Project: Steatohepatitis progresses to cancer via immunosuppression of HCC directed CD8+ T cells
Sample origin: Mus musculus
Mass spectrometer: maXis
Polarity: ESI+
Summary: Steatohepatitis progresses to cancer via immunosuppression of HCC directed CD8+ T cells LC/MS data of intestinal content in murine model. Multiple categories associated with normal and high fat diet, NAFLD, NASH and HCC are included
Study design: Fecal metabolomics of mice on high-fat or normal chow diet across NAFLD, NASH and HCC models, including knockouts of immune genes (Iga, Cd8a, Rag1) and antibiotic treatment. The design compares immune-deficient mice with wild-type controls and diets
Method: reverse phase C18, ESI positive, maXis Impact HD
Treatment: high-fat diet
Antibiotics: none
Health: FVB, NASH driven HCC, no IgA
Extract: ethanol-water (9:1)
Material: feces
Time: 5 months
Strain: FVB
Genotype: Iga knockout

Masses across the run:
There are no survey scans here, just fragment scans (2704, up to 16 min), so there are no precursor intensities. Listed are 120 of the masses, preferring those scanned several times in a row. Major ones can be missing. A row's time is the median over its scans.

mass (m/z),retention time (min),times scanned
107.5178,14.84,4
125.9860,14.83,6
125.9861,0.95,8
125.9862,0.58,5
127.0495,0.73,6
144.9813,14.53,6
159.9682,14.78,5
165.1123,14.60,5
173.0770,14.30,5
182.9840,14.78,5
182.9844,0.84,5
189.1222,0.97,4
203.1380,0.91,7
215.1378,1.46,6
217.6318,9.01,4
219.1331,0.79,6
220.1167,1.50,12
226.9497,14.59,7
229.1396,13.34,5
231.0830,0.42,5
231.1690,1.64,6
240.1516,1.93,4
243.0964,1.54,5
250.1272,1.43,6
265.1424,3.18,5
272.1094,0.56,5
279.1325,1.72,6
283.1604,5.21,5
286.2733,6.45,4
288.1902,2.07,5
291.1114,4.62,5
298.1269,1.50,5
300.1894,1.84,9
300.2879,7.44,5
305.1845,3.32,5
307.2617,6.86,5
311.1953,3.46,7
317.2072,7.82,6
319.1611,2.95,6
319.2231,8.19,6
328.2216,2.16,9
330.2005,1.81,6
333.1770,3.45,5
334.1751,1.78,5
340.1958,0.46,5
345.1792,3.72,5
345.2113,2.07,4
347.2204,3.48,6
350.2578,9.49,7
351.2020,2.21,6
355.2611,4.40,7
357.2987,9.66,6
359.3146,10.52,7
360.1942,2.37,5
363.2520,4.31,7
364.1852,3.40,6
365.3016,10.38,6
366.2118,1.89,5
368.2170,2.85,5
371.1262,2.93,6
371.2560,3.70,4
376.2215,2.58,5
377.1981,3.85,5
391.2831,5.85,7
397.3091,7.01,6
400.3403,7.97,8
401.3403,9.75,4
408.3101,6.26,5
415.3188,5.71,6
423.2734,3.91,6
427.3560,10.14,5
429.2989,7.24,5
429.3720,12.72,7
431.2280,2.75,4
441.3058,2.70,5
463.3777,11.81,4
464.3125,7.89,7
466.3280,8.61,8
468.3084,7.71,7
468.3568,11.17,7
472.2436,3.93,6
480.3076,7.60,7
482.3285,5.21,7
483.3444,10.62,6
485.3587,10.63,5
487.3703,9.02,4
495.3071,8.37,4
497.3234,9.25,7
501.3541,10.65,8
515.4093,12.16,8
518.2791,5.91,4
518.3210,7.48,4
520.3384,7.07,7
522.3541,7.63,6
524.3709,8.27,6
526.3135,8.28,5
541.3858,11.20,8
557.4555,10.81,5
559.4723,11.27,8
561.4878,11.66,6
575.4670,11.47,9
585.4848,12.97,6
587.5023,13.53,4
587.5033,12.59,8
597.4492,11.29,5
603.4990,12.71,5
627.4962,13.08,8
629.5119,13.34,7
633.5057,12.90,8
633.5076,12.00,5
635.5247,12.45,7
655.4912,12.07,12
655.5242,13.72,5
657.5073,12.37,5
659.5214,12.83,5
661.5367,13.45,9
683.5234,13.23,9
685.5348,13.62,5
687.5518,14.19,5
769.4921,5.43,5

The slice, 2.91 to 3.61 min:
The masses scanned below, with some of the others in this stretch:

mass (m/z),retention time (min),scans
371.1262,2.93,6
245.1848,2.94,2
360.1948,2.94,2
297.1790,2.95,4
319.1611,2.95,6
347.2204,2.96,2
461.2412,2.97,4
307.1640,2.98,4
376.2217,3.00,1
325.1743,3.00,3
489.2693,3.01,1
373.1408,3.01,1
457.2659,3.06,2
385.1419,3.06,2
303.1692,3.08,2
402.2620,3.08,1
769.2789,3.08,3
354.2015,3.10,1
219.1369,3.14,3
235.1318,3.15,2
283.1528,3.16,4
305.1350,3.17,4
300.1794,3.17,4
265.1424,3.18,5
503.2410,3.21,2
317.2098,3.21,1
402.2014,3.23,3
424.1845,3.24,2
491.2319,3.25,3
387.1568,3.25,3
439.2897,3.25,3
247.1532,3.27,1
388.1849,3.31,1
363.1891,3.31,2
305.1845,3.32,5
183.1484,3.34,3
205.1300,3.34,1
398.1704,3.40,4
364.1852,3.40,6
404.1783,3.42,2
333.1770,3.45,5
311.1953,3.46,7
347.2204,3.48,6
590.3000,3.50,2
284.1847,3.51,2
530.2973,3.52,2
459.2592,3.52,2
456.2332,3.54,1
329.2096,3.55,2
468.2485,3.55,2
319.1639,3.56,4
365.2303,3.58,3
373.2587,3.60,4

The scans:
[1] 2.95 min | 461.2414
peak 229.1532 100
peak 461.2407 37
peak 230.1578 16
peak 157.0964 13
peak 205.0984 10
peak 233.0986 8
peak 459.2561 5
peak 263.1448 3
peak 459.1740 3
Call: Likely formula C20H36N4O6S ([M+H]+, ion C20H37N4O6S+). Likely class: Carboxylic acids and derivatives.
Peak assignments:
- 461.2407 C20H37N4O6S+ (precursor)
- 233.0986 C14H17OS+
- 229.1532 C11H21N2O3+
- 205.0984 C8H17N2O2S+
- 157.0964 C7H13N2O2+
Candidates for C20H36N4O6S [M+H]+, with the chance of each:
- CCC(C)C(NC(=O)C1CCCN1C(=O)C(CCSC)NC(=O)C(N)C(C)O)C(=O)O (in silico) (0.13)
- CSCCC(NC(=O)C(N)C(C)O)C(=O)N1CCCC1C(=O)NC(CC(C)C)C(=O)O (in silico) (0.06)
- something else (0.81)

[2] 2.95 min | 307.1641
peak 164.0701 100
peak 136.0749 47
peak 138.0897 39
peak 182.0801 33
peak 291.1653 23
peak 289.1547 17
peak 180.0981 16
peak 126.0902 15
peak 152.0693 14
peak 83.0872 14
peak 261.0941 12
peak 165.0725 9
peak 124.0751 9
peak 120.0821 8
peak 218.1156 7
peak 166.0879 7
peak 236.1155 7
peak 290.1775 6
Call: Ion formula C16H23N2O4+; adduct and structure open.
Peak assignments:
- 289.1547 C16H21N2O3+
- 218.1156 C13H16NO2+
- 182.0801 C9H12NO3+
- 164.0701 C9H10NO2+
- 152.0693 C8H10NO2+
- 138.0897 C8H12NO+
- 136.0749 C8H10NO+
- 126.0902 C7H12NO+
- 124.0751 C7H10NO+

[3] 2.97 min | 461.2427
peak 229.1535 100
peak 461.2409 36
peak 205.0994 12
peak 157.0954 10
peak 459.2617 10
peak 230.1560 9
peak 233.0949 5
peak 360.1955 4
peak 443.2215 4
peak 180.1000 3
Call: Likely formula C20H36N4O6S ([M+H]+, ion C20H37N4O6S+). Likely class: Carboxylic acids and derivatives.
Peak assignments:
- 461.2409 C20H37N4O6S+ (precursor)
- 229.1535 C11H21N2O3+
Candidates for C20H36N4O6S [M+H]+, with the chance of each:
- CCC(C)C(NC(=O)C1CCCN1C(=O)C(CCSC)NC(=O)C(N)C(C)O)C(=O)O (in silico) (0.13)
- CSCCC(NC(=O)C(N)C(C)O)C(=O)N1CCCC1C(=O)NC(CC(C)C)C(=O)O (in silico) (0.06)
- something else (0.81)

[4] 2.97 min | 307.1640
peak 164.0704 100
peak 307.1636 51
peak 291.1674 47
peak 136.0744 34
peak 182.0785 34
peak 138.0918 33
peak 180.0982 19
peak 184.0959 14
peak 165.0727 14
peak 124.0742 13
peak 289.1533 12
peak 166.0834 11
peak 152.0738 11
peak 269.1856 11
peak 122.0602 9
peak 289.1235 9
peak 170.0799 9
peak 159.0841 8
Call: Ion formula C16H23N2O4+; adduct and structure open.
Peak assignments:
- 307.1636 C16H23N2O4+ (precursor)
- 289.1533 C16H21N2O3+
- 184.0959 C9H14NO3+
- 170.0799 C8H12NO3+
- 164.0704 C9H10NO2+
- 138.0918 C8H12NO+
- 136.0744 C8H10NO+
- 124.0742 C7H10NO+
- 122.0602 C7H8NO+

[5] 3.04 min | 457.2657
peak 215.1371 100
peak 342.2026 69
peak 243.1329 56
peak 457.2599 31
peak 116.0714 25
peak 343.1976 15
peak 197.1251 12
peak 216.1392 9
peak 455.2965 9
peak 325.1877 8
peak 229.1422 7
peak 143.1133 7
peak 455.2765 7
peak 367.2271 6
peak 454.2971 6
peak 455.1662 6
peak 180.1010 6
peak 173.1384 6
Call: Likely formula C21H36N4O7 ([M+H]+, ion C21H37N4O7+). Likely class: Carboxylic acids and derivatives.
Peak assignments:
- 457.2599 C21H37N4O7+ (precursor)
- 343.1976 C15H27N4O5+
- 243.1329 C11H19N2O4+
- 229.1422 C12H21O4+
- 215.1371 C10H19N2O3+
- 197.1251 C5H17N4O4+
- 180.1010 C10H14NO2+
- 173.1384 C7H17N4O+
Candidates for C21H36N4O7 [M+H]+, with the chance of each:
- CC(C)CC(NC(=O)C(N)CCC(=O)O)C(=O)NC(C(=O)N1CCCC1C(=O)O)C(C)C (in silico) (0.07)
- CCC(C)C(NC(=O)C(N)CCC(=O)O)C(=O)NC(C(=O)N1CCCC1C(=O)O)C(C)C (in silico) (0.06)
- something else (0.87)

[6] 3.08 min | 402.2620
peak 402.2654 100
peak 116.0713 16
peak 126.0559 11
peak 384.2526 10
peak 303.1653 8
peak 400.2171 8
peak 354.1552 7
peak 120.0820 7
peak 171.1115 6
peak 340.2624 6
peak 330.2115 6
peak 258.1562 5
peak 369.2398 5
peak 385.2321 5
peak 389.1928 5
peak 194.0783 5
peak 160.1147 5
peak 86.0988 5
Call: Best ion formula, uncertain: C24H36NO4+.

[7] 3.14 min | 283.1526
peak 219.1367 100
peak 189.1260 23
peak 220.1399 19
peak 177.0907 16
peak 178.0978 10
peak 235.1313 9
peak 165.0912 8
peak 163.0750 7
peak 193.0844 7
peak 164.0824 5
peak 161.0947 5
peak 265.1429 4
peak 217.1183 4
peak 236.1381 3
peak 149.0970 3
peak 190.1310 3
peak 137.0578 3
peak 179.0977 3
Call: Ion formula C15H23O5+; adduct and structure open.
Peak assignments:
- 235.1313 C14H19O3+
- 219.1367 C14H19O2+
- 193.0844 C11H13O3+
- 189.1260 C13H17O+
- 177.0907 C11H13O2+
- 165.0912 C10H13O2+
- 163.0750 C10H11O2+
- 161.0947 C11H13O+

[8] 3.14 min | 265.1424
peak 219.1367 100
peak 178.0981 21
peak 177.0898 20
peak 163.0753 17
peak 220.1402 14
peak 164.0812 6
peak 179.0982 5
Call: Ion formula C15H21O4+; adduct and structure open.
Peak assignments:
- 219.1367 C14H19O2+
- 178.0981 C11H14O2+•
- 177.0898 C11H13O2+
- 163.0753 C10H11O2+

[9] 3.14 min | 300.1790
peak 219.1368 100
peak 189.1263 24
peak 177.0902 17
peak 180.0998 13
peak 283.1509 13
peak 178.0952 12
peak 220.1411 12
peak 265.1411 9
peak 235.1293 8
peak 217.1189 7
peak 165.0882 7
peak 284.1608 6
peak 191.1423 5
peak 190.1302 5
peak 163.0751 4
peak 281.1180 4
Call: Likely formula C15H22O5 ([M+NH4]+, ion C15H26NO5+).
Peak assignments:
- 265.1411 C15H21O4+
- 219.1368 C14H19O2+
- 191.1423 C13H19O+
- 189.1263 C13H17O+
- 163.0751 C10H11O2+

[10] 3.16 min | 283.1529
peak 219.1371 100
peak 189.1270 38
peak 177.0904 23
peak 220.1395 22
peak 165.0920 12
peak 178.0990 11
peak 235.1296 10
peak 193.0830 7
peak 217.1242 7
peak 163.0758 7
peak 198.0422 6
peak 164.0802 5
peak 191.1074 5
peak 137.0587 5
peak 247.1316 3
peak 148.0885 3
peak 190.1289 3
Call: Appears at about the same time as scan 9, and the two masses fit one molecule, C15H22O5, as [M+NH4]+ there and [M+H]+ here. The ion is then C15H23O5+.
Peak assignments:
- 219.1371 C14H19O2+
- 191.1074 C12H15O2+
- 189.1270 C13H17O+
- 178.0990 C11H14O2+•
- 177.0904 C11H13O2+
- 163.0758 C10H11O2+
- 137.0587 C8H9O2+

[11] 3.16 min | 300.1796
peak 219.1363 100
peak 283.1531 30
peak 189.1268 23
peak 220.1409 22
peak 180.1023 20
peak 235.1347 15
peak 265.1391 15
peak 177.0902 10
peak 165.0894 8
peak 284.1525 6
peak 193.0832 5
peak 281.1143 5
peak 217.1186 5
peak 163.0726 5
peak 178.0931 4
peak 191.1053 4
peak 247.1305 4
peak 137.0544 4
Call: Likely formula C15H22O5 ([M+NH4]+, ion C15H26NO5+).
Peak assignments:
- 283.1531 C15H23O5+
- 219.1363 C14H19O2+
- 191.1053 C12H15O2+
- 189.1268 C13H17O+
- 180.1023 C10H14NO2+
- 165.0894 C10H13O2+

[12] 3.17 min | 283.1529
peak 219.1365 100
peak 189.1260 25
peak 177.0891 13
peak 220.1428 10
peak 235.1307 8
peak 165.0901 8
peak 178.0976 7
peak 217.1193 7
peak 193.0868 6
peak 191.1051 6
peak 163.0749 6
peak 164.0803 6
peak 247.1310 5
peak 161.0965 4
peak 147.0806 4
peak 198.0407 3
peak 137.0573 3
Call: Appears at about the same time as scan 9, and the two masses fit one molecule, C15H22O5, as [M+NH4]+ there and [M+H]+ here. So this ion is probably C15H23O5+.
Peak assignments:
- 247.1310 C15H19O3+
- 235.1307 C14H19O3+
- 219.1365 C14H19O2+
- 191.1051 C12H15O2+
- 189.1260 C13H17O+
- 177.0891 C11H13O2+
- 165.0901 C10H13O2+
- 163.0749 C10H11O2+
- 161.0965 C11H13O+

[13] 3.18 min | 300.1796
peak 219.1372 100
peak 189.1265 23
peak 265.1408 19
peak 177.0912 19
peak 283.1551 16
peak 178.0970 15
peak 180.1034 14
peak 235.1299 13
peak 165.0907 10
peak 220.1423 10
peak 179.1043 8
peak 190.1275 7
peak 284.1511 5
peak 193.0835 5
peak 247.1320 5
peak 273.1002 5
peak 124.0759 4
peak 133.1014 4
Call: Likely formula C15H22O5 ([M+NH4]+, ion C15H26NO5+).
Peak assignments:
- 283.1551 C15H23O5+
- 265.1408 C15H21O4+
- 247.1320 C15H19O3+
- 219.1372 C14H19O2+
- 189.1265 C13H17O+
- 178.0970 C11H14O2+•
- 165.0907 C10H13O2+

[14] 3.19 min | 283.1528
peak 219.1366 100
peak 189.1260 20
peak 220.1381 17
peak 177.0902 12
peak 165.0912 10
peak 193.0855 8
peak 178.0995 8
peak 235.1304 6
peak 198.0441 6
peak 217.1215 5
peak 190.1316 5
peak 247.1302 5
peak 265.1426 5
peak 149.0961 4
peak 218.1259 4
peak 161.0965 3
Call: Comes out with scan 9, and the two masses fit one molecule, C15H22O5, as [M+NH4]+ there and [M+H]+ here. The ion is then C15H23O5+.
Peak assignments:
- 265.1426 C15H21O4+
- 235.1304 C14H19O3+
- 219.1366 C14H19O2+
- 217.1215 C14H17O2+
- 193.0855 C11H13O3+
- 189.1260 C13H17O+
- 177.0902 C11H13O2+
- 165.0912 C10H13O2+
- 149.0961 C10H13O+

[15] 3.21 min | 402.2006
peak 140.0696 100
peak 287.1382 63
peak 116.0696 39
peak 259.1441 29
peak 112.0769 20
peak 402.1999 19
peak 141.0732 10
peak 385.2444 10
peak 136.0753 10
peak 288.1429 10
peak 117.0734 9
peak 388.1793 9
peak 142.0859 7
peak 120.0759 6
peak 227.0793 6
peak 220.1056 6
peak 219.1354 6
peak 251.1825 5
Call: Likely formula C21H27N3O5 ([M+H]+, ion C21H28N3O5+). Likely class: Polypeptides.
Peak assignments:
- 402.1999 C21H28N3O5+ (precursor)
- 287.1382 C16H19N2O3+
- 259.1441 C15H19N2O2+
- 227.0793 C13H11N2O2+
- 142.0859 C7H12NO2+
- 140.0696 C7H10NO2+
- 136.0753 C8H10NO+
- 120.0759 C3H10N3O2+
- 116.0696 C5H10NO2+
Candidates for C21H27N3O5 [M+H]+, with the chance of each:
- CC(=O)N1CCCC1C(=O)NC(Cc1ccccc1)C(=O)N1CCCC1C(=O)O (in silico) (0.23)
- something else (0.77)

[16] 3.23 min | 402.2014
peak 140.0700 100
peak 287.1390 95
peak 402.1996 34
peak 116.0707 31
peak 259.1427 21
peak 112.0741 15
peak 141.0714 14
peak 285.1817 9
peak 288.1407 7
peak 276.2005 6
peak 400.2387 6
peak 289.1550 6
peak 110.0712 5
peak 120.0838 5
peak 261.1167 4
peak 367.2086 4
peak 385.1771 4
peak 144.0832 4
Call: Likely formula C21H27N3O5 ([M+H]+, ion C21H28N3O5+). Likely class: Polypeptides.
Peak assignments:
- 402.1996 C21H28N3O5+ (precursor)
- 385.1771 C21H25N2O5+
- 289.1550 C16H21N2O3+
- 287.1390 C16H19N2O3+
- 259.1427 C15H19N2O2+
- 140.0700 C7H10NO2+
- 116.0707 C5H10NO2+
- 110.0712 C5H8N3+
Candidates for C21H27N3O5 [M+H]+, with the chance of each:
- CC(=O)N1CCCC1C(=O)NC(Cc1ccccc1)C(=O)N1CCCC1C(=O)O (in silico) (0.23)
- something else (0.77)

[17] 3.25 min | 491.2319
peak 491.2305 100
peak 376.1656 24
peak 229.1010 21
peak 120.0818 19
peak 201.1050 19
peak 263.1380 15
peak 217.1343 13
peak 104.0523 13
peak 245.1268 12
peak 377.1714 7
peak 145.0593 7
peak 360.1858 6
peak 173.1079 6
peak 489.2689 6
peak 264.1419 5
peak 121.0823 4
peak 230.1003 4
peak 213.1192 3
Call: Likely formula C24H34N4O5S ([M+H]+, ion C24H35N4O5S+). Likely class: Polypeptides.
Peak assignments:
- 491.2305 C24H35N4O5S+ (precursor)
- 360.1858 C20H28N2O2S+•
- 263.1380 C14H19N2O3+
- 245.1268 C14H17N2O2+
- 217.1343 C13H17N2O+
- 213.1192 C5H17N4O5+
- 201.1050 C9H17N2OS+
- 173.1079 C11H13N2+
- 145.0593 C5H9N2O3+
- 104.0523 C4H10NS+
Candidates for C24H34N4O5S [M+H]+, with the chance of each:
- CSCCC(N)C(=O)N1CCCC1C(=O)NC(Cc1ccccc1)C(=O)N1CCCC1C(=O)O (in silico) (0.22)
- something else (0.78)

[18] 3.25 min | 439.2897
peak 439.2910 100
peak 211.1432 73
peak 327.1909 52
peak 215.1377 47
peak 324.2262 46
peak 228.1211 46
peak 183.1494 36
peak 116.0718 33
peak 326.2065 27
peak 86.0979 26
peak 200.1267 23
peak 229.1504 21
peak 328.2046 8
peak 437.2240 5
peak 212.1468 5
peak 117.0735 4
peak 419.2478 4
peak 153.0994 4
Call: Likely formula C22H38N4O5 ([M+H]+, ion C22H39N4O5+). Likely class: Polypeptides.
Peak assignments:
- 439.2910 C22H39N4O5+ (precursor)
- 327.1909 C16H27N2O5+
- 326.2065 C16H28N3O4+
- 324.2262 C17H30N3O3+
- 215.1377 C10H19N2O3+
- 211.1432 C11H19N2O2+
- 200.1267 C10H18NO3+
- 183.1494 C10H19N2O+
Candidates for C22H38N4O5 [M+H]+, with the chance of each:
- CCC(C)C(N)C(=O)N1CCCC1C(=O)NC(CC(C)C)C(=O)N1CCCC1C(=O)O (in silico) (0.05)
- CC(C)CC(N)C(=O)N1CCCC1C(=O)NC(CC(C)C)C(=O)N1CCCC1C(=O)O (in silico) (0.04)
- CCC(C)C(NC(=O)C1CCCN1C(=O)C(N)CC(C)C)C(=O)N1CCCC1C(=O)O (in silico) (0.03)
- something else (0.88)

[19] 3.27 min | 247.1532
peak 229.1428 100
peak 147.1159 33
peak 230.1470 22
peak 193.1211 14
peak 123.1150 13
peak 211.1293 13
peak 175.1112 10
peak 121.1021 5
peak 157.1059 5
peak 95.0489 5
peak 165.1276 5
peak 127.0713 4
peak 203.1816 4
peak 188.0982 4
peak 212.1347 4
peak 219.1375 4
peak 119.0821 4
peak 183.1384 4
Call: Ion formula C12H23O5+; adduct and structure open. This ion alone may not settle the call.
Peak assignments:
- 229.1428 C12H21O4+
- 193.1211 C12H17O2+
- 175.1112 C12H15O+
- 165.1276 C11H17O+
- 147.1159 C11H15+
- 95.0489 C6H7O+

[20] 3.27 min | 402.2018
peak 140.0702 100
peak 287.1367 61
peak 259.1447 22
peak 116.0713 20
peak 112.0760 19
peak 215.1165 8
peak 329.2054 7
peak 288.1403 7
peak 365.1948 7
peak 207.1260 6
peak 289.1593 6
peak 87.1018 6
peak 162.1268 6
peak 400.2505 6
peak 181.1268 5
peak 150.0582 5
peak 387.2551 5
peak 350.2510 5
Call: Likely formula C21H27N3O5 ([M+H]+, ion C21H28N3O5+). Likely class: Polypeptides.
Peak assignments:
- 287.1367 C16H19N2O3+
- 259.1447 C15H19N2O2+
- 215.1165 C13H15N2O+
- 162.1268 C11H16N+
- 140.0702 C7H10NO2+
- 116.0713 C5H10NO2+
- 112.0760 C6H10NO+
Candidates for C21H27N3O5 [M+H]+, with the chance of each:
- CC(=O)N1CCCC1C(=O)NC(Cc1ccccc1)C(=O)N1CCCC1C(=O)O (in silico) (0.23)
- something else (0.77)

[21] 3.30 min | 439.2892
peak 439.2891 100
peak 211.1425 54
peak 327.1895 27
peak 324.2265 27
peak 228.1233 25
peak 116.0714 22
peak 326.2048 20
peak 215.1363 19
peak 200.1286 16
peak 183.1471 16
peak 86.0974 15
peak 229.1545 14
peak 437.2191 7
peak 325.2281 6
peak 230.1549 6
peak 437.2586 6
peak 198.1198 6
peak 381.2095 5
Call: Likely formula C22H38N4O5 ([M+H]+, ion C22H39N4O5+). Likely class: Polypeptides.
Peak assignments:
- 439.2891 C22H39N4O5+ (precursor)
- 381.2095 C18H29N4O5+
- 327.1895 C16H27N2O5+
- 326.2048 C16H28N3O4+
- 324.2265 C17H30N3O3+
- 229.1545 C11H21N2O3+
- 228.1233 C11H18NO4+
- 211.1425 C11H19N2O2+
- 200.1286 C10H18NO3+
- 116.0714 C5H10NO2+
Candidates for C22H38N4O5 [M+H]+, with the chance of each:
- CCC(C)C(N)C(=O)N1CCCC1C(=O)NC(CC(C)C)C(=O)N1CCCC1C(=O)O (in silico) (0.05)
- CC(C)CC(N)C(=O)N1CCCC1C(=O)NC(CC(C)C)C(=O)N1CCCC1C(=O)O (in silico) (0.04)
- CCC(C)C(NC(=O)C1CCCN1C(=O)C(N)CC(C)C)C(=O)N1CCCC1C(=O)O (in silico) (0.03)
- something else (0.88)

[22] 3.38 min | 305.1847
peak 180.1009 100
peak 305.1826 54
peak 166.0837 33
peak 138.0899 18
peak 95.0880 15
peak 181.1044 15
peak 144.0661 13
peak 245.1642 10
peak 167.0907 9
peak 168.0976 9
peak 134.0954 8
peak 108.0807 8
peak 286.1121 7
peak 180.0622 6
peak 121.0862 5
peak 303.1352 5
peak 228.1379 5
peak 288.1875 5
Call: Ion formula C17H25N2O3+; adduct and structure open.
Peak assignments:
- 305.1826 C17H25N2O3+ (precursor)
- 245.1642 C15H21N2O+
- 228.1379 C15H18NO+
- 180.1009 C10H14NO2+
- 144.0661 C6H10NO3+
- 138.0899 C8H12NO+
- 134.0954 C9H12N+
- 121.0862 C5H13O3+
- 108.0807 C7H10N+

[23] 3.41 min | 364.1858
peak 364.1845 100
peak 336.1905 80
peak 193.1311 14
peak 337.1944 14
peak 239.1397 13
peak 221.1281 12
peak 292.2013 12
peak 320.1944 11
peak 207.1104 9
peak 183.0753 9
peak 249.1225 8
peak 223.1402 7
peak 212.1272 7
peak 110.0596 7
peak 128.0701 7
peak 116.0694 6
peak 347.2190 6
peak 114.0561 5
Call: Ion formula C18H26N3O5+; adduct and structure open.
Peak assignments:
- 364.1845 C18H26N3O5+ (precursor)
- 336.1905 C17H26N3O4+
- 320.1944 C17H26N3O3+
- 292.2013 C16H26N3O2+
- 249.1225 C13H17N2O3+
- 239.1397 C12H19N2O3+
- 221.1281 C12H17N2O2+
- 212.1272 C11H18NO3+
- 183.0753 C8H11N2O3+
- 128.0701 C6H10NO2+
- 116.0694 C5H10NO2+
- 110.0596 C6H8NO+

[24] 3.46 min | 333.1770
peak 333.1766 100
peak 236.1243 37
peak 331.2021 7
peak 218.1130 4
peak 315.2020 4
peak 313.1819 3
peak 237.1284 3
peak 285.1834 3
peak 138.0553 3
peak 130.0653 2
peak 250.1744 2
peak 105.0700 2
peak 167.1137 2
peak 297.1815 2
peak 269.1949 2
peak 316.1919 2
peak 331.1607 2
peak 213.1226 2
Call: Ion formula C16H26N2NaO4+; adduct and structure open.
Peak assignments:
- 333.1766 C16H26N2NaO4+ (precursor)
- 297.1815 C15H25N2O4+
- 236.1243 C11H19NNaO3+
- 218.1130 C11H17NNaO2+
- 213.1226 C10H17N2O3+
- 167.1137 C7H16N2NaO+
- 138.0553 C7H8NO2+
- 130.0653 C9H8N+
- 105.0700 C8H9+

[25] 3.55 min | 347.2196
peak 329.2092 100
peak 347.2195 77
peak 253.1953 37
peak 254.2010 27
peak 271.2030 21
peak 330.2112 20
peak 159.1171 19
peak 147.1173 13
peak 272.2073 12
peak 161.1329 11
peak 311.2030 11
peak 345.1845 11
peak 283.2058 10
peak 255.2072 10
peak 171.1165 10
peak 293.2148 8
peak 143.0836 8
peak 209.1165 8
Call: Ion formula C21H31O4+; adduct and structure open. Likely class: Steroids and steroid derivatives.
Peak assignments:
- 347.2195 C21H31O4+ (precursor)
- 329.2092 C21H29O3+
- 283.2058 C20H27O+
- 271.2030 C19H27O+
- 254.2010 C19H26+•
- 253.1953 C19H25+
- 209.1165 C12H17O3+
- 171.1165 C13H15+
- 161.1329 C12H17+
- 159.1171 C12H15+
- 147.1173 C11H15+

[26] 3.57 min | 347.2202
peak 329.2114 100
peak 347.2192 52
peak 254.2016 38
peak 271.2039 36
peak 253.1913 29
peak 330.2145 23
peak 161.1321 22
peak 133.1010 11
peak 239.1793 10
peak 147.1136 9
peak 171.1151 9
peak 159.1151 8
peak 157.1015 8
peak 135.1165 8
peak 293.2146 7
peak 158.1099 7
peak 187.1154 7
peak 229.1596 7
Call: Ion formula C21H31O4+; adduct and structure open. Likely class: Steroids and steroid derivatives.
Peak assignments:
- 347.2192 C21H31O4+ (precursor)
- 329.2114 C21H29O3+
- 271.2039 C19H27O+
- 254.2016 C19H26+•
- 239.1793 C18H23+
- 229.1596 C16H21O+
- 171.1151 C13H15+
- 161.1321 C12H17+
- 157.1015 C12H13+
- 135.1165 C10H15+
- 133.1010 C10H13+

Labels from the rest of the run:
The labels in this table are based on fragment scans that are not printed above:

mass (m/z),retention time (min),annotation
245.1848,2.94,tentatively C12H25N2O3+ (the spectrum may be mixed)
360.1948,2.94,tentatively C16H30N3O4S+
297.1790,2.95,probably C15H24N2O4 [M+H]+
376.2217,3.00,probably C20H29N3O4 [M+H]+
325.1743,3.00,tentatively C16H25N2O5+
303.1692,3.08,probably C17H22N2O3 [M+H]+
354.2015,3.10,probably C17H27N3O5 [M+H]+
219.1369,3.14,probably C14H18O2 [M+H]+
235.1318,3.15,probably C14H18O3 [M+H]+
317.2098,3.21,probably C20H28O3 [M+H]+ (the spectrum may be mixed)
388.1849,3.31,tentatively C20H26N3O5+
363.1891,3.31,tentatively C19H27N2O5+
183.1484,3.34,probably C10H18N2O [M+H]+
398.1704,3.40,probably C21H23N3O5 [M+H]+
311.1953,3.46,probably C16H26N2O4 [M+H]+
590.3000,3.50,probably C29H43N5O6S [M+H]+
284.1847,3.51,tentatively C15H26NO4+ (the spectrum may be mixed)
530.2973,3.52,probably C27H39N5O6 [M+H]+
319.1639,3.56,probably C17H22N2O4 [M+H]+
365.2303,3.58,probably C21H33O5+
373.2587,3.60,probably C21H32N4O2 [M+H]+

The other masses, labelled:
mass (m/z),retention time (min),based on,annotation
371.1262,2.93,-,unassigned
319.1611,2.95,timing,probably [M+Na]+ of the molecule that gives 297.1790 (C15H24N2O4)
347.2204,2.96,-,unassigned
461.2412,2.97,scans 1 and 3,probably C20H36N4O6S [M+H]+
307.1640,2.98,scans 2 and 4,C16H23N2O4+
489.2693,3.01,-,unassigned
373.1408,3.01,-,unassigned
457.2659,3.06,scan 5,probably C21H36N4O7 [M+H]+
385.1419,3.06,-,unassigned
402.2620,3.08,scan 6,tentatively C24H36NO4+
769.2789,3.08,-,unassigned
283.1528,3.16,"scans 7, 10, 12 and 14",probably C15H22O5 [M+H]+
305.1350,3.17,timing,probably [M+Na]+ of the molecule that gives 283.1528 (C15H22O5)
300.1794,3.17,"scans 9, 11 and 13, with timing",probably [M+NH4]+ of the molecule that gives 283.1528 (C15H22O5)
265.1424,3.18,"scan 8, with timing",probably [M+H-H2O]+ of the molecule that gives 283.1528 (C15H22O5)
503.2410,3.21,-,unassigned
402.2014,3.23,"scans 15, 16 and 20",probably C21H27N3O5 [M+H]+
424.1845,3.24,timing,probably [M+Na]+ of the molecule that gives 402.2014 (C21H27N3O5)
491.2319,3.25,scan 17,probably C24H34N4O5S [M+H]+
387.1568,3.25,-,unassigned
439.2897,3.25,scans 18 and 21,probably C22H38N4O5 [M+H]+
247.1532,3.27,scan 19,probably C12H23O5+
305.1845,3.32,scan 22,C17H25N2O3+
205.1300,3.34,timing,probably [M+Na]+ of the molecule that gives 183.1484 (C10H18N2O)
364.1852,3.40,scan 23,C18H26N3O5+
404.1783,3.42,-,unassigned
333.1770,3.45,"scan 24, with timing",probably [M+Na]+ of the molecule that gives 311.1953 (C16H26N2O4)
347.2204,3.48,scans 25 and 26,C21H31O4+
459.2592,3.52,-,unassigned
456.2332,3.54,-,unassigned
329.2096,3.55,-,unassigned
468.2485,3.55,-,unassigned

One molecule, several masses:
- At 2.95 min, 2 masses probably come from one molecule, C15H24N2O4: 297.1790 [M+H]+ and 319.1611 [M+Na]+.
- At 3.16 min, 4 masses probably come from one molecule, C15H22O5: 283.1528 [M+H]+, 305.1350 [M+Na]+, 300.1794 [M+NH4]+ and 265.1424 [M+H-H2O]+.
- At 3.23 min, 2 masses probably come from one molecule, C21H27N3O5: 402.2014 [M+H]+ and 424.1845 [M+Na]+.
- At 3.34 min, 2 masses probably come from one molecule, C10H18N2O: 183.1484 [M+H]+ and 205.1300 [M+Na]+.
- At 3.46 min, 2 masses probably come from one molecule, C16H26N2O4: 311.1953 [M+H]+ and 333.1770 [M+Na]+.